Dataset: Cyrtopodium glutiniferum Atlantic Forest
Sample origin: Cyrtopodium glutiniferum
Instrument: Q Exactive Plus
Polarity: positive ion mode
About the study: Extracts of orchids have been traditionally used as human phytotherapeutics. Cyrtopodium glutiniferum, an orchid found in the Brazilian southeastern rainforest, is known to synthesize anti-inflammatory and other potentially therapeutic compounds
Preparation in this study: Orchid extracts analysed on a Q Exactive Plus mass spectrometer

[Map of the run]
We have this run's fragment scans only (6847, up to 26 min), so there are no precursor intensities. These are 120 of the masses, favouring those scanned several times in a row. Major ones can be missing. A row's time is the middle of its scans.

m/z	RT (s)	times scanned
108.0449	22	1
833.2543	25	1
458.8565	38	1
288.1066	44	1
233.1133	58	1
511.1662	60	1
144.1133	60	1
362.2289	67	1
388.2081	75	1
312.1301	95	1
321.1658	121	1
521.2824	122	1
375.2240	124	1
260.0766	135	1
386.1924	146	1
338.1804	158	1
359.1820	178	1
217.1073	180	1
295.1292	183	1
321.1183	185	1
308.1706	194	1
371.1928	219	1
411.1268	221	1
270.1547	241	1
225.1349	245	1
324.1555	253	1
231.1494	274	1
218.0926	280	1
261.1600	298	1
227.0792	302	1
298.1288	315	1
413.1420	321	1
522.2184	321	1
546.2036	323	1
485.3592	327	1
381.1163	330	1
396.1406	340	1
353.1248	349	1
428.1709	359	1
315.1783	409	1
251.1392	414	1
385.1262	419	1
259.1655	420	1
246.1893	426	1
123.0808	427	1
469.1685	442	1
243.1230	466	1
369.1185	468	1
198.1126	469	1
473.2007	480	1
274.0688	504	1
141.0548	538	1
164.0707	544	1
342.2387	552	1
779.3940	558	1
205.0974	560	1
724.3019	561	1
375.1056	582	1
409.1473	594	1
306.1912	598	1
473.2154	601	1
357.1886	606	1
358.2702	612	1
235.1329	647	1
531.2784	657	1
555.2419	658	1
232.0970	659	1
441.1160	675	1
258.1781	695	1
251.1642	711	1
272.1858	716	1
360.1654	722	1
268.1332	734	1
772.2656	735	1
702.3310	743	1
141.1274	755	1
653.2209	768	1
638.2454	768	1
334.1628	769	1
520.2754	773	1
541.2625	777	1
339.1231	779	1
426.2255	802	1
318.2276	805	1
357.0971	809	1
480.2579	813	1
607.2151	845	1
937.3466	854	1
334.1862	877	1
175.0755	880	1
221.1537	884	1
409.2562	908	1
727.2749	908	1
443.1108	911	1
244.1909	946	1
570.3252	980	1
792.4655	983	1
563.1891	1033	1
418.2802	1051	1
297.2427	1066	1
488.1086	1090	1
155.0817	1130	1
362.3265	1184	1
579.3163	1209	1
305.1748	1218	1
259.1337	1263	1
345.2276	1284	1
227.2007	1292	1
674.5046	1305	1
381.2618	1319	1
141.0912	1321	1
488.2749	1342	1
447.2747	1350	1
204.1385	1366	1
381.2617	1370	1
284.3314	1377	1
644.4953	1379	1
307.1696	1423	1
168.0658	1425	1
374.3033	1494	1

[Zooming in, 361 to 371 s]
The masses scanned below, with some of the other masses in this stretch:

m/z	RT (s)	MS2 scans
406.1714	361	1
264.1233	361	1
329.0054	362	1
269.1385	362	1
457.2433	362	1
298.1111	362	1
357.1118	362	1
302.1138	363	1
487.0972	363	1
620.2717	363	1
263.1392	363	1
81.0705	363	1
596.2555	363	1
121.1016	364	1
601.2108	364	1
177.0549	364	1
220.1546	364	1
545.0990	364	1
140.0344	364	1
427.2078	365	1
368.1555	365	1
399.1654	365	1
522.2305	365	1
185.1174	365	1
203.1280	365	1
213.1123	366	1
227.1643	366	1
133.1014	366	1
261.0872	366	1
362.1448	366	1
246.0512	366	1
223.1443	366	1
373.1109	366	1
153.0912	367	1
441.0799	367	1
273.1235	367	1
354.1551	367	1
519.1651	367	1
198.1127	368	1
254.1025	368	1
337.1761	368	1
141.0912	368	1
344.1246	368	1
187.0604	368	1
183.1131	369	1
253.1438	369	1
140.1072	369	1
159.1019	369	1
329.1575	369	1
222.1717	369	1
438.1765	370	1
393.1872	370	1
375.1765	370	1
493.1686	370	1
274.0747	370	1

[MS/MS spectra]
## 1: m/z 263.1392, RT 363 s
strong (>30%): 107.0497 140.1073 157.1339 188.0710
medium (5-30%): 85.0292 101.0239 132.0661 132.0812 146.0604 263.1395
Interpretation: Composition C14H19N2O3+; not identified further.
Peaks:
- 85.0292 C4H5O2+ loss of C10H14N2O
- 101.0239 C4H5O3+ loss of C10H14N2
- 107.0497 C7H7O+ loss of C7H12N2O2
- 132.0661 C5H10NO3+ loss of C9H9N
- 132.0812 C9H10N+ loss of C5H9NO3
- 140.1073 C8H14NO+ loss of C6H5NO2
- 146.0604 C9H8NO+ loss of C5H11NO2
- 188.0710 C11H10NO2+ loss of C3H9NO
- 263.1395 C14H19N2O3+ precursor

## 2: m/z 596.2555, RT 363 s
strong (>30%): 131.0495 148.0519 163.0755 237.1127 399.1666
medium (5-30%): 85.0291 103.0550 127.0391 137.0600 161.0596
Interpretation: Likely formula C25H38O15 ([M+NH4]+, ion C25H42NO15+).
Peaks:
- 85.0291 C4H5O2+
- 103.0550 C8H7+
- 127.0391 C6H7O3+
- 131.0495 C9H7O+
- 137.0600 C8H9O2+
- 148.0519 C9H8O2+•
- 161.0596 C10H9O2+
- 163.0755 C10H11O2+
- 237.1127 C13H17O4+
- 399.1666 C19H27O9+ loss of C6H15NO6

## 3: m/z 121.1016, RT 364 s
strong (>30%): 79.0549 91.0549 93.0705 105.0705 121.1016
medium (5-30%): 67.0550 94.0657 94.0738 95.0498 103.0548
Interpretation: Composition C9H13+; not identified further. May be an in-source fragment.
Peaks:
- 67.0550 C5H7+ loss of C4H6
- 79.0549 C6H7+ loss of C3H6
- 91.0549 C7H7+ loss of C2H6
- 93.0705 C7H9+ loss of C2H4
- 105.0705 C8H9+ loss of CH4
- 121.1016 C9H13+ precursor

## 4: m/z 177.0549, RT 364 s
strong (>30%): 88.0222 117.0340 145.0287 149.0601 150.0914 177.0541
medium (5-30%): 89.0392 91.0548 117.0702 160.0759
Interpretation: Likely formula C10H8O3 ([M+H]+, ion C10H9O3+).
Peaks:
- 89.0392 C7H5+ loss of C3H4O3
- 91.0548 C7H7+ loss of C3H2O3
- 117.0340 C8H5O+ loss of C2H4O2
- 145.0287 C9H5O2+ loss of CH4O
- 149.0601 C9H9O2+ loss of CO
- 177.0541 C10H9O3+ precursor

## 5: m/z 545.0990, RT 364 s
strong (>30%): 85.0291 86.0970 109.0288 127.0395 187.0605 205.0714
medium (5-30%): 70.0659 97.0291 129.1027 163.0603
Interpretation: Fragments with one fitting formula: 129.1027 C6H13N2O+, 127.0395 C6H7O3+, 109.0288 C6H5O2+, 97.0291 C5H5O2+, 86.0970 C5H12N+, 85.0291 C4H5O2+. No formula scored well. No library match.

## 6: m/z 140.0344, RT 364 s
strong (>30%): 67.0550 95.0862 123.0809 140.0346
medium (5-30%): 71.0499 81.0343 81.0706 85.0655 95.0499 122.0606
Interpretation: Composition C6H6NO3+; not identified further. May be an in-source fragment. Much of the strong signal is not assigned to this ion.

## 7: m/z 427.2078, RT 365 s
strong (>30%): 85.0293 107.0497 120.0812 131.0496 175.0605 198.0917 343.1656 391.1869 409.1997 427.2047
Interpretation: Precursor loses H2O to 409.1997, 2 H2O to 391.1869. Fragments with one fitting formula: 120.0812 C8H10N+, 107.0497 C7H7O+. No formula scored well. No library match.

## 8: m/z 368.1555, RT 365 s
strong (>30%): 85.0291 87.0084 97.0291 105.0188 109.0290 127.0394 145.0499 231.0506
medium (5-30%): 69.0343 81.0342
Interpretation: Likely formula C14H22O10 ([M+NH4]+, ion C14H26NO10+).
Peaks:
- 69.0343 C4H5O+
- 81.0342 C5H5O+
- 85.0291 C4H5O2+
- 87.0084 C3H3O3+
- 97.0291 C5H5O2+
- 105.0188 C3H5O4+
- 109.0290 C6H5O2+
- 127.0394 C6H7O3+
- 145.0499 C6H9O4+

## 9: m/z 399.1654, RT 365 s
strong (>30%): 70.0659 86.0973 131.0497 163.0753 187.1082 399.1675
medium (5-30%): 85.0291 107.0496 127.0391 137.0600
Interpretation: Fragments with one fitting formula: 127.0391 C6H7O3+, 107.0496 C7H7O+, 85.0291 C4H5O2+. No formula scored well. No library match.

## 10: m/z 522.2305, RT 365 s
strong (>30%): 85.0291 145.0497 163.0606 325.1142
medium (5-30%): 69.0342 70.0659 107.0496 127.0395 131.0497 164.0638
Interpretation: Fragments with one fitting formula: 163.0606 C6H11O5+, 127.0395 C6H7O3+, 107.0496 C7H7O+, 85.0291 C4H5O2+, 69.0342 C4H5O+. No formula scored well. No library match.

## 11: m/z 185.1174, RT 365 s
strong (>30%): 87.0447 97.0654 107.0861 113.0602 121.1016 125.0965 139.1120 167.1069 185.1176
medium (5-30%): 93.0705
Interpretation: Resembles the [M+H]+ spectrum of 6-[(2Z)-pent-2-en-1-yl]oxan-2-one (CCC=CCC1CCCC(=O)O1, m/z 169.1223); the precursor differs by +O. Formula C10H16O3, [M+H]+. The link is tentative.
Peaks:
- 87.0447 C4H7O2+ loss of C6H10O
- 93.0705 C7H9+ loss of C3H8O3
- 97.0654 C6H9O+ loss of C4H8O2
- 107.0861 C8H11+ loss of C2H6O3
- 113.0602 C6H9O2+ loss of C4H8O
- 125.0965 C8H13O+ loss of C2H4O2
- 139.1120 C9H15O+ loss of CH2O2
- 167.1069 C10H15O2+ loss of H2O
- 185.1176 C10H17O3+ precursor

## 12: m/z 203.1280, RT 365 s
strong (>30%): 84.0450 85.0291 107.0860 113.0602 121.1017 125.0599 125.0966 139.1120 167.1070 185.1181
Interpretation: Composition C10H19O4+; not identified further.
Peaks:
- 85.0291 C4H5O2+ loss of C6H14O2
- 107.0860 C8H11+
- 113.0602 C6H9O2+ loss of C4H10O2
- 121.1017 C9H13+
- 125.0599 C7H9O2+
- 125.0966 C8H13O+ loss of C2H6O3
- 139.1120 C9H15O+ loss of CH2O2 + H2O
- 167.1070 C10H15O2+ loss of 2 H2O
- 185.1181 C10H17O3+ loss of H2O

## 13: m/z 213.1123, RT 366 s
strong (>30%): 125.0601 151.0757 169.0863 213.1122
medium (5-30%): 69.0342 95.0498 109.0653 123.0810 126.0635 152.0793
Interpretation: Likely formula C11H16O4 ([M+H]+, ion C11H17O4+).
Peaks:
- 69.0342 C4H5O+ loss of C7H12O3
- 95.0498 C6H7O+ loss of C5H10O3
- 109.0653 C7H9O+ loss of C4H8O3
- 123.0810 C8H11O+ loss of C3H6O3
- 125.0601 C7H9O2+ loss of C4H8O2
- 151.0757 C9H11O2+ loss of C2H6O2
- 169.0863 C9H13O3+ loss of C2H4O
- 213.1122 C11H17O4+ precursor

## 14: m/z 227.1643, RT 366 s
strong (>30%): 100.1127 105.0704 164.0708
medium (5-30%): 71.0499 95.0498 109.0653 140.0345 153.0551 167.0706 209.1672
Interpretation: Likely formula C13H22O3 ([M+H]+, ion C13H23O3+).
Peaks:
- 71.0499 C4H7O+ loss of C9H16O2
- 95.0498 C6H7O+ loss of C7H16O2
- 105.0704 C8H9+
- 109.0653 C7H9O+ loss of C6H14O2

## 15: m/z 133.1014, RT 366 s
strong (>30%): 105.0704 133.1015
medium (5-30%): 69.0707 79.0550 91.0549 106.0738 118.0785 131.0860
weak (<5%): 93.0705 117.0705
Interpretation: Composition C10H13+; not identified further.
Peaks:
- 69.0707 C5H9+ loss of C5H4
- 79.0550 C6H7+ loss of C4H6
- 91.0549 C7H7+ loss of C3H6
- 93.0705 C7H9+ loss of C3H4
- 105.0704 C8H9+ loss of C2H4
- 117.0705 C9H9+ loss of CH4
- 133.1015 C10H13+ precursor

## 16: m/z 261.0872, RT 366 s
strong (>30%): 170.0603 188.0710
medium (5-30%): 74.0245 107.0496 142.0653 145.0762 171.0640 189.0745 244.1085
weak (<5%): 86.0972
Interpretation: Tentatively O=C(O)C1Cc2c([nH]c3ccccc23)C(C(=O)O)N1 (C13H12N2O4, [M+H]+).
Peaks:
- 74.0245 C2H4NO2+ loss of C11H9NO2
- 107.0496 C7H7O+ loss of C6H6N2O3
- 142.0653 C10H8N+ loss of C3H5NO4
- 145.0762 C9H9N2+ loss of C4H4O4
- 170.0603 C11H8NO+ loss of C2H5NO3
- 188.0710 C11H10NO2+ loss of C2H3NO2
Structure candidates for C13H12N2O4 [M+H]+, most likely first:
- O=C(O)C1Cc2c([nH]c3ccccc23)C(C(=O)O)N1, p=0.51
- something else, p=0.49

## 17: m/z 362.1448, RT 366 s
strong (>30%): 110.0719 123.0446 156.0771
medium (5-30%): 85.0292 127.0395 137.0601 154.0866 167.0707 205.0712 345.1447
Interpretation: Likely formula C15H20O9 ([M+NH4]+, ion C15H24NO9+). Class: Organooxygen compounds.
Peaks:
- 85.0292 C4H5O2+
- 123.0446 C7H7O2+
- 127.0395 C6H7O3+
- 137.0601 C8H9O2+
- 154.0866 C8H12NO2+
- 167.0707 C9H11O3+ loss of C6H13NO6
- 205.0712 C8H13O6+ loss of C7H11NO3

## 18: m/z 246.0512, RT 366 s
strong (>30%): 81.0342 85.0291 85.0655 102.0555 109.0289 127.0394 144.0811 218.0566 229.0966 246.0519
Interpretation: Formula C11H7N3O4 ([M+H]+), rings plus double bonds: 10. No structure assigned.
Peaks:
- 81.0342 C5H5O+ loss of C6H3N3O3
- 109.0289 C6H5O2+ loss of C5H3N3O2
- 218.0566 C10H8N3O3+ loss of CO
- 246.0519 C11H8N3O4+ precursor

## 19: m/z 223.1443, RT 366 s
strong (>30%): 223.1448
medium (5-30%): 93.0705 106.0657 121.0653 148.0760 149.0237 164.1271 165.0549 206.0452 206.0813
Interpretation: Best ion formula, uncertain: C12H19N2O2+.
Peaks:
- 93.0705 C7H9+ loss of C5H10N2O2
- 106.0657 C7H8N+ loss of C5H11NO2
- 121.0653 C8H9O+ loss of C4H10N2O
- 148.0760 C9H10NO+ loss of C3H9NO
- 223.1448 C12H19N2O2+ precursor

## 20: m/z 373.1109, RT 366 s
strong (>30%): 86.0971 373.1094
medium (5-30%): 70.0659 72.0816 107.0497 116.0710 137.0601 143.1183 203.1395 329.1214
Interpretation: Elutes with scan 8, and the two masses fit one molecule, C14H22O10, as [M+NH4]+ there and [M+Na]+ here. Going by this scan only: Precursor loses CO2 to 329.1214. Fragments with one fitting formula: 143.1183 C7H15N2O+, 116.0710 C5H10NO2+, 107.0497 C7H7O+, 86.0971 C5H12N+, 72.0816 C4H10N+, 70.0659 C4H8N+. No formula scored well. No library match.

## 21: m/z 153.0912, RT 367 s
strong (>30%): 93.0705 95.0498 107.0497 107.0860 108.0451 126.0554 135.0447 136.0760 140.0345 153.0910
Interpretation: Precursor loses CH2O2 to 107.0860, C2H6O to 107.0497, C2H4O2 to 93.0705. Fragments with one fitting formula: 108.0451 C6H6NO+, 107.0860 C8H11+, 107.0497 C7H7O+, 95.0498 C6H7O+, 93.0705 C7H9+. No formula scored well. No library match.

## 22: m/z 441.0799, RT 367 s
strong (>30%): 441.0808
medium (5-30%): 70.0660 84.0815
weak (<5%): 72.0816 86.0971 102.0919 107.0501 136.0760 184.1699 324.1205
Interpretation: Fragments with one fitting formula: 136.0760 C8H10NO+, 102.0919 C5H12NO+, 86.0971 C5H12N+, 84.0815 C5H10N+. No formula scored well. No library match.

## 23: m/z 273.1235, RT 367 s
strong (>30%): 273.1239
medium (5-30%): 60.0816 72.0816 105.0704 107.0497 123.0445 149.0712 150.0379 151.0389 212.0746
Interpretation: Likely formula C15H16N2O3 ([M+H]+, ion C15H17N2O3+).
Peaks:
- 60.0816 C3H10N+
- 72.0816 C4H10N+
- 105.0704 C8H9+ loss of C7H8N2O3
- 107.0497 C7H7O+ loss of C8H10N2O2
- 123.0445 C7H7O2+ loss of C8H10N2O
- 149.0712 C8H9N2O+ loss of C7H8O2
- 151.0389 C8H7O3+ loss of C7H10N2
- 273.1239 C15H17N2O3+ precursor

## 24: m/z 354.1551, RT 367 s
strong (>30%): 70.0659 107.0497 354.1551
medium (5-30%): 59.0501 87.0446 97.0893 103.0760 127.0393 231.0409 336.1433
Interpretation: Best ion formula, uncertain: C17H24NO7+.
Peaks:
- 59.0501 C3H7O+
- 70.0659 C4H8N+
- 87.0446 C4H7O2+
- 103.0760 C5H11O2+
- 107.0497 C7H7O+
- 127.0393 C6H7O3+
- 354.1551 C17H24NO7+ precursor

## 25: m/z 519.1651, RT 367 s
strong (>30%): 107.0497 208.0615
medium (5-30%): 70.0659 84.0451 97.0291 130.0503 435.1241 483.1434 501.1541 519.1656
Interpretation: Best ion formula, uncertain: C21H31N2O11S+.
Peaks:
- 70.0659 C4H8N+
- 84.0451 C4H6NO+
- 97.0291 C5H5O2+
- 107.0497 C7H7O+
- 130.0503 C5H8NO3+
- 208.0615 C10H10NO4+
- 435.1241 C20H23N2O7S+
- 519.1656 C21H31N2O11S+ precursor

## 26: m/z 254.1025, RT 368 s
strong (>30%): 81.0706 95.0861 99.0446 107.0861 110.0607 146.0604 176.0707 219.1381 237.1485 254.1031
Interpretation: Best ion formula, uncertain: C12H16NO5+.
Peaks:
- 81.0706 C6H9+ loss of C6H7NO5
- 95.0861 C7H11+ loss of C5H5NO5
- 99.0446 C5H7O2+ loss of C7H9NO3
- 107.0861 C8H11+ loss of C4H5NO5
- 110.0607 C6H8NO+ loss of C6H8O4
- 146.0604 C9H8NO+ loss of C3H8O4
- 176.0707 C10H10NO2+ loss of C2H6O3
- 254.1031 C12H16NO5+ precursor

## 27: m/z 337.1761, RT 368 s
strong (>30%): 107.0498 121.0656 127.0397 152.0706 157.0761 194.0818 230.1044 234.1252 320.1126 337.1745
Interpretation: Fragments with one fitting formula: 127.0397 C6H7O3+, 121.0656 C8H9O+, 107.0498 C7H7O+. No formula scored well. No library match.

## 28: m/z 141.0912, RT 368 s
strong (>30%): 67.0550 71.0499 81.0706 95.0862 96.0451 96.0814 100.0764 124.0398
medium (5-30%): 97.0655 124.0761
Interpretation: The ion at 71.0499 would be the monomer if this is a proton-bound dimer. Precursor loses CH2O2 to 95.0862, C2H4O2 to 81.0706. Fragments with one fitting formula: 100.0764 C5H10NO+, 97.0655 C6H9O+, 96.0814 C6H10N+, 96.0451 C5H6NO+, 95.0862 C7H11+, 81.0706 C6H9+. No formula scored well. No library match.

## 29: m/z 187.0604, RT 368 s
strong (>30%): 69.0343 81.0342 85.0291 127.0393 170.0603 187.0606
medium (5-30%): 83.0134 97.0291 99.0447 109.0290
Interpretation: Composition C8H11O5+; not identified further.
Peaks:
- 69.0343 C4H5O+ loss of C4H6O4
- 81.0342 C5H5O+ loss of C3H6O4
- 83.0134 C4H3O2+ loss of C4H8O3
- 85.0291 C4H5O2+ loss of C4H6O3
- 97.0291 C5H5O2+ loss of C3H6O3
- 99.0447 C5H7O2+ loss of C3H4O3
- 109.0290 C6H5O2+ loss of C2H6O3
- 127.0393 C6H7O3+ loss of C2H4O2
- 187.0606 C8H11O5+ precursor
Structure candidates, most likely first:
- CC(=O)OC1C2OCC(O2)C(O)C1O as [M+H-H2O]+, p=0.15
- CC(=O)OC1C(O)C2COC(O2)C1O as [M+H-H2O]+, p=0.12
- CC(=O)OC1C2OCC(O2)C2OC21 as [M+H]+, p=0.03
- something else, p=0.70

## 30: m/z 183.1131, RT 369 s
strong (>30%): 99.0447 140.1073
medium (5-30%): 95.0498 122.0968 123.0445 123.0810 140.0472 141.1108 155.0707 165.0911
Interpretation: Likely formula C9H14N2O2 ([M+H]+, ion C9H15N2O2+).
Peaks:
- 95.0498 C6H7O+ loss of C3H8N2O
- 99.0447 C5H7O2+ loss of C4H8N2
- 122.0968 C8H12N+ loss of CH3NO2
- 123.0445 C7H7O2+ loss of C2H8N2
- 123.0810 C8H11O+ loss of CH4N2O
- 140.1073 C8H14NO+ loss of HNCO

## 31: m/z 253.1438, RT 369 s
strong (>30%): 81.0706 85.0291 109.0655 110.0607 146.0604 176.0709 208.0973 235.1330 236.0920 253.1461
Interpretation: Precursor loses H2O to 235.1330. Fragments with one fitting formula: 109.0655 C7H9O+, 85.0291 C4H5O2+, 81.0706 C6H9+. No formula scored well. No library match.

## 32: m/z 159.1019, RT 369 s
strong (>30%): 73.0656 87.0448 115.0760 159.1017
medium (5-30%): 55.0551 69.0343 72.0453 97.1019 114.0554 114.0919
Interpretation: Fragments with one fitting formula: 115.0760 C6H11O2+, 114.0919 C6H12NO+, 114.0554 C5H8NO2+, 97.1019 C7H13+, 87.0448 C4H7O2+, 73.0656 C4H9O+. No formula scored well. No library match.

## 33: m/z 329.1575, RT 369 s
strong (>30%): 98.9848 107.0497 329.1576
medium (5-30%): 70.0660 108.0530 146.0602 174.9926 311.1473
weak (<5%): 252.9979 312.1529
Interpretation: Best ion formula, uncertain: C14H26NaO7+.
Peaks:
- 107.0497 C7H7O+
- 311.1473 C14H24NaO6+ loss of H2O
- 329.1576 C14H26NaO7+ precursor

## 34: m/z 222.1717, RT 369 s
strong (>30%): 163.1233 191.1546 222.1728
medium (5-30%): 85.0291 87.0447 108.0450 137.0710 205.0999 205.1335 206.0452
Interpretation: Best ion formula, uncertain: C11H20N5+. This spectrum alone may not be enough to confirm it.

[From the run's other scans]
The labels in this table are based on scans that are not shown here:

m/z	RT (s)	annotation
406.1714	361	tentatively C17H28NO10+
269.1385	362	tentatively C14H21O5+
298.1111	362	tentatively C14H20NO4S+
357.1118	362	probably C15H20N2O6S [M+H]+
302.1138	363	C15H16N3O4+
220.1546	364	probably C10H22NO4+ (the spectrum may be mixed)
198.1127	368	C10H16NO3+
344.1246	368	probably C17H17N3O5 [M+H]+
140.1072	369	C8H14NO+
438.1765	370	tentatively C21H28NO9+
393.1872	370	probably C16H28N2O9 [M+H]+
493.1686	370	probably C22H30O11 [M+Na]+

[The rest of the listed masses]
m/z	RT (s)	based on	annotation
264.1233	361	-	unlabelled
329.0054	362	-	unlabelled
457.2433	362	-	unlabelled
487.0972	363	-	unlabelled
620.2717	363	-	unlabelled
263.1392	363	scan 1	C14H19N2O3+
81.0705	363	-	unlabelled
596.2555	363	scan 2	probably C25H38O15 [M+NH4]+
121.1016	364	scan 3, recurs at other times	C9H13+ (perhaps background, or a peak's tail)
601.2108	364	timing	probably [M+Na]+ of the molecule that gives 596.2555 (C25H38O15)
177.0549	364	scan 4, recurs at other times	probably C10H8O3 [M+H]+ (perhaps background, or a peak's tail)
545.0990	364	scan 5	unlabelled
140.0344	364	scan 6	probably C6H6NO3+ (the spectrum may be mixed)
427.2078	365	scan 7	unlabelled
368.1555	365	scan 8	probably C14H22O10 [M+NH4]+
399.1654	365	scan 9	unlabelled
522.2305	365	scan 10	unlabelled
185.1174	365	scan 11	probably C10H16O3 [M+H]+
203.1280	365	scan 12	C10H19O4+
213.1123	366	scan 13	probably C11H16O4 [M+H]+
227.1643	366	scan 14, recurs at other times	probably C13H22O3 [M+H]+ (perhaps background, or a peak's tail)
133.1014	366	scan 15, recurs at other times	C10H13+ (perhaps background, or a peak's tail)
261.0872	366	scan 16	tentatively O=C(O)C1Cc2c([nH]c3ccccc23)C(C(=O)O)N1, C13H12N2O4 [M+H]+
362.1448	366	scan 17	probably C15H20O9 [M+NH4]+
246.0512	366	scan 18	probably C11H7N3O4 [M+H]+
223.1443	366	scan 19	tentatively C12H19N2O2+
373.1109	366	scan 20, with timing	probably [M+Na]+ of the molecule that gives 368.1555 (C14H22O10)
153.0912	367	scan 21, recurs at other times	unlabelled (perhaps background, or a peak's tail)
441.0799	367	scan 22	unlabelled
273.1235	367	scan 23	probably C15H16N2O3 [M+H]+
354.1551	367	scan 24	tentatively C17H24NO7+
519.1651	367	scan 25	tentatively C21H31N2O11S+
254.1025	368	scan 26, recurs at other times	tentatively C12H16NO5+ (perhaps background, or a peak's tail)
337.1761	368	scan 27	unlabelled
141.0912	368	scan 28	unlabelled
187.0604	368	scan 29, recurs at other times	C8H11O5+ (perhaps background, or a peak's tail)
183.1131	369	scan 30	probably C9H14N2O2 [M+H]+
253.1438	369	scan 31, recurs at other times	unlabelled (perhaps background, or a peak's tail)
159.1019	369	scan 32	unlabelled
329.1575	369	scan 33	tentatively C14H26NaO7+
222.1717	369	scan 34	tentatively C11H20N5+
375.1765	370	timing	probably [M+H-H2O]+ of the molecule that gives 393.1872 (C16H28N2O9)
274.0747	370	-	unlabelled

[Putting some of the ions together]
- At 363 s, 2 masses probably come from one molecule, C25H38O15: 596.2555 [M+NH4]+ and 601.2108 [M+Na]+.
- At 365 s, 2 masses probably come from one molecule, C14H22O10: 368.1555 [M+NH4]+ and 373.1109 [M+Na]+.
- At 370 s, 2 masses probably come from one molecule, C16H28N2O9: 393.1872 [M+H]+ and 375.1765 [M+H-H2O]+.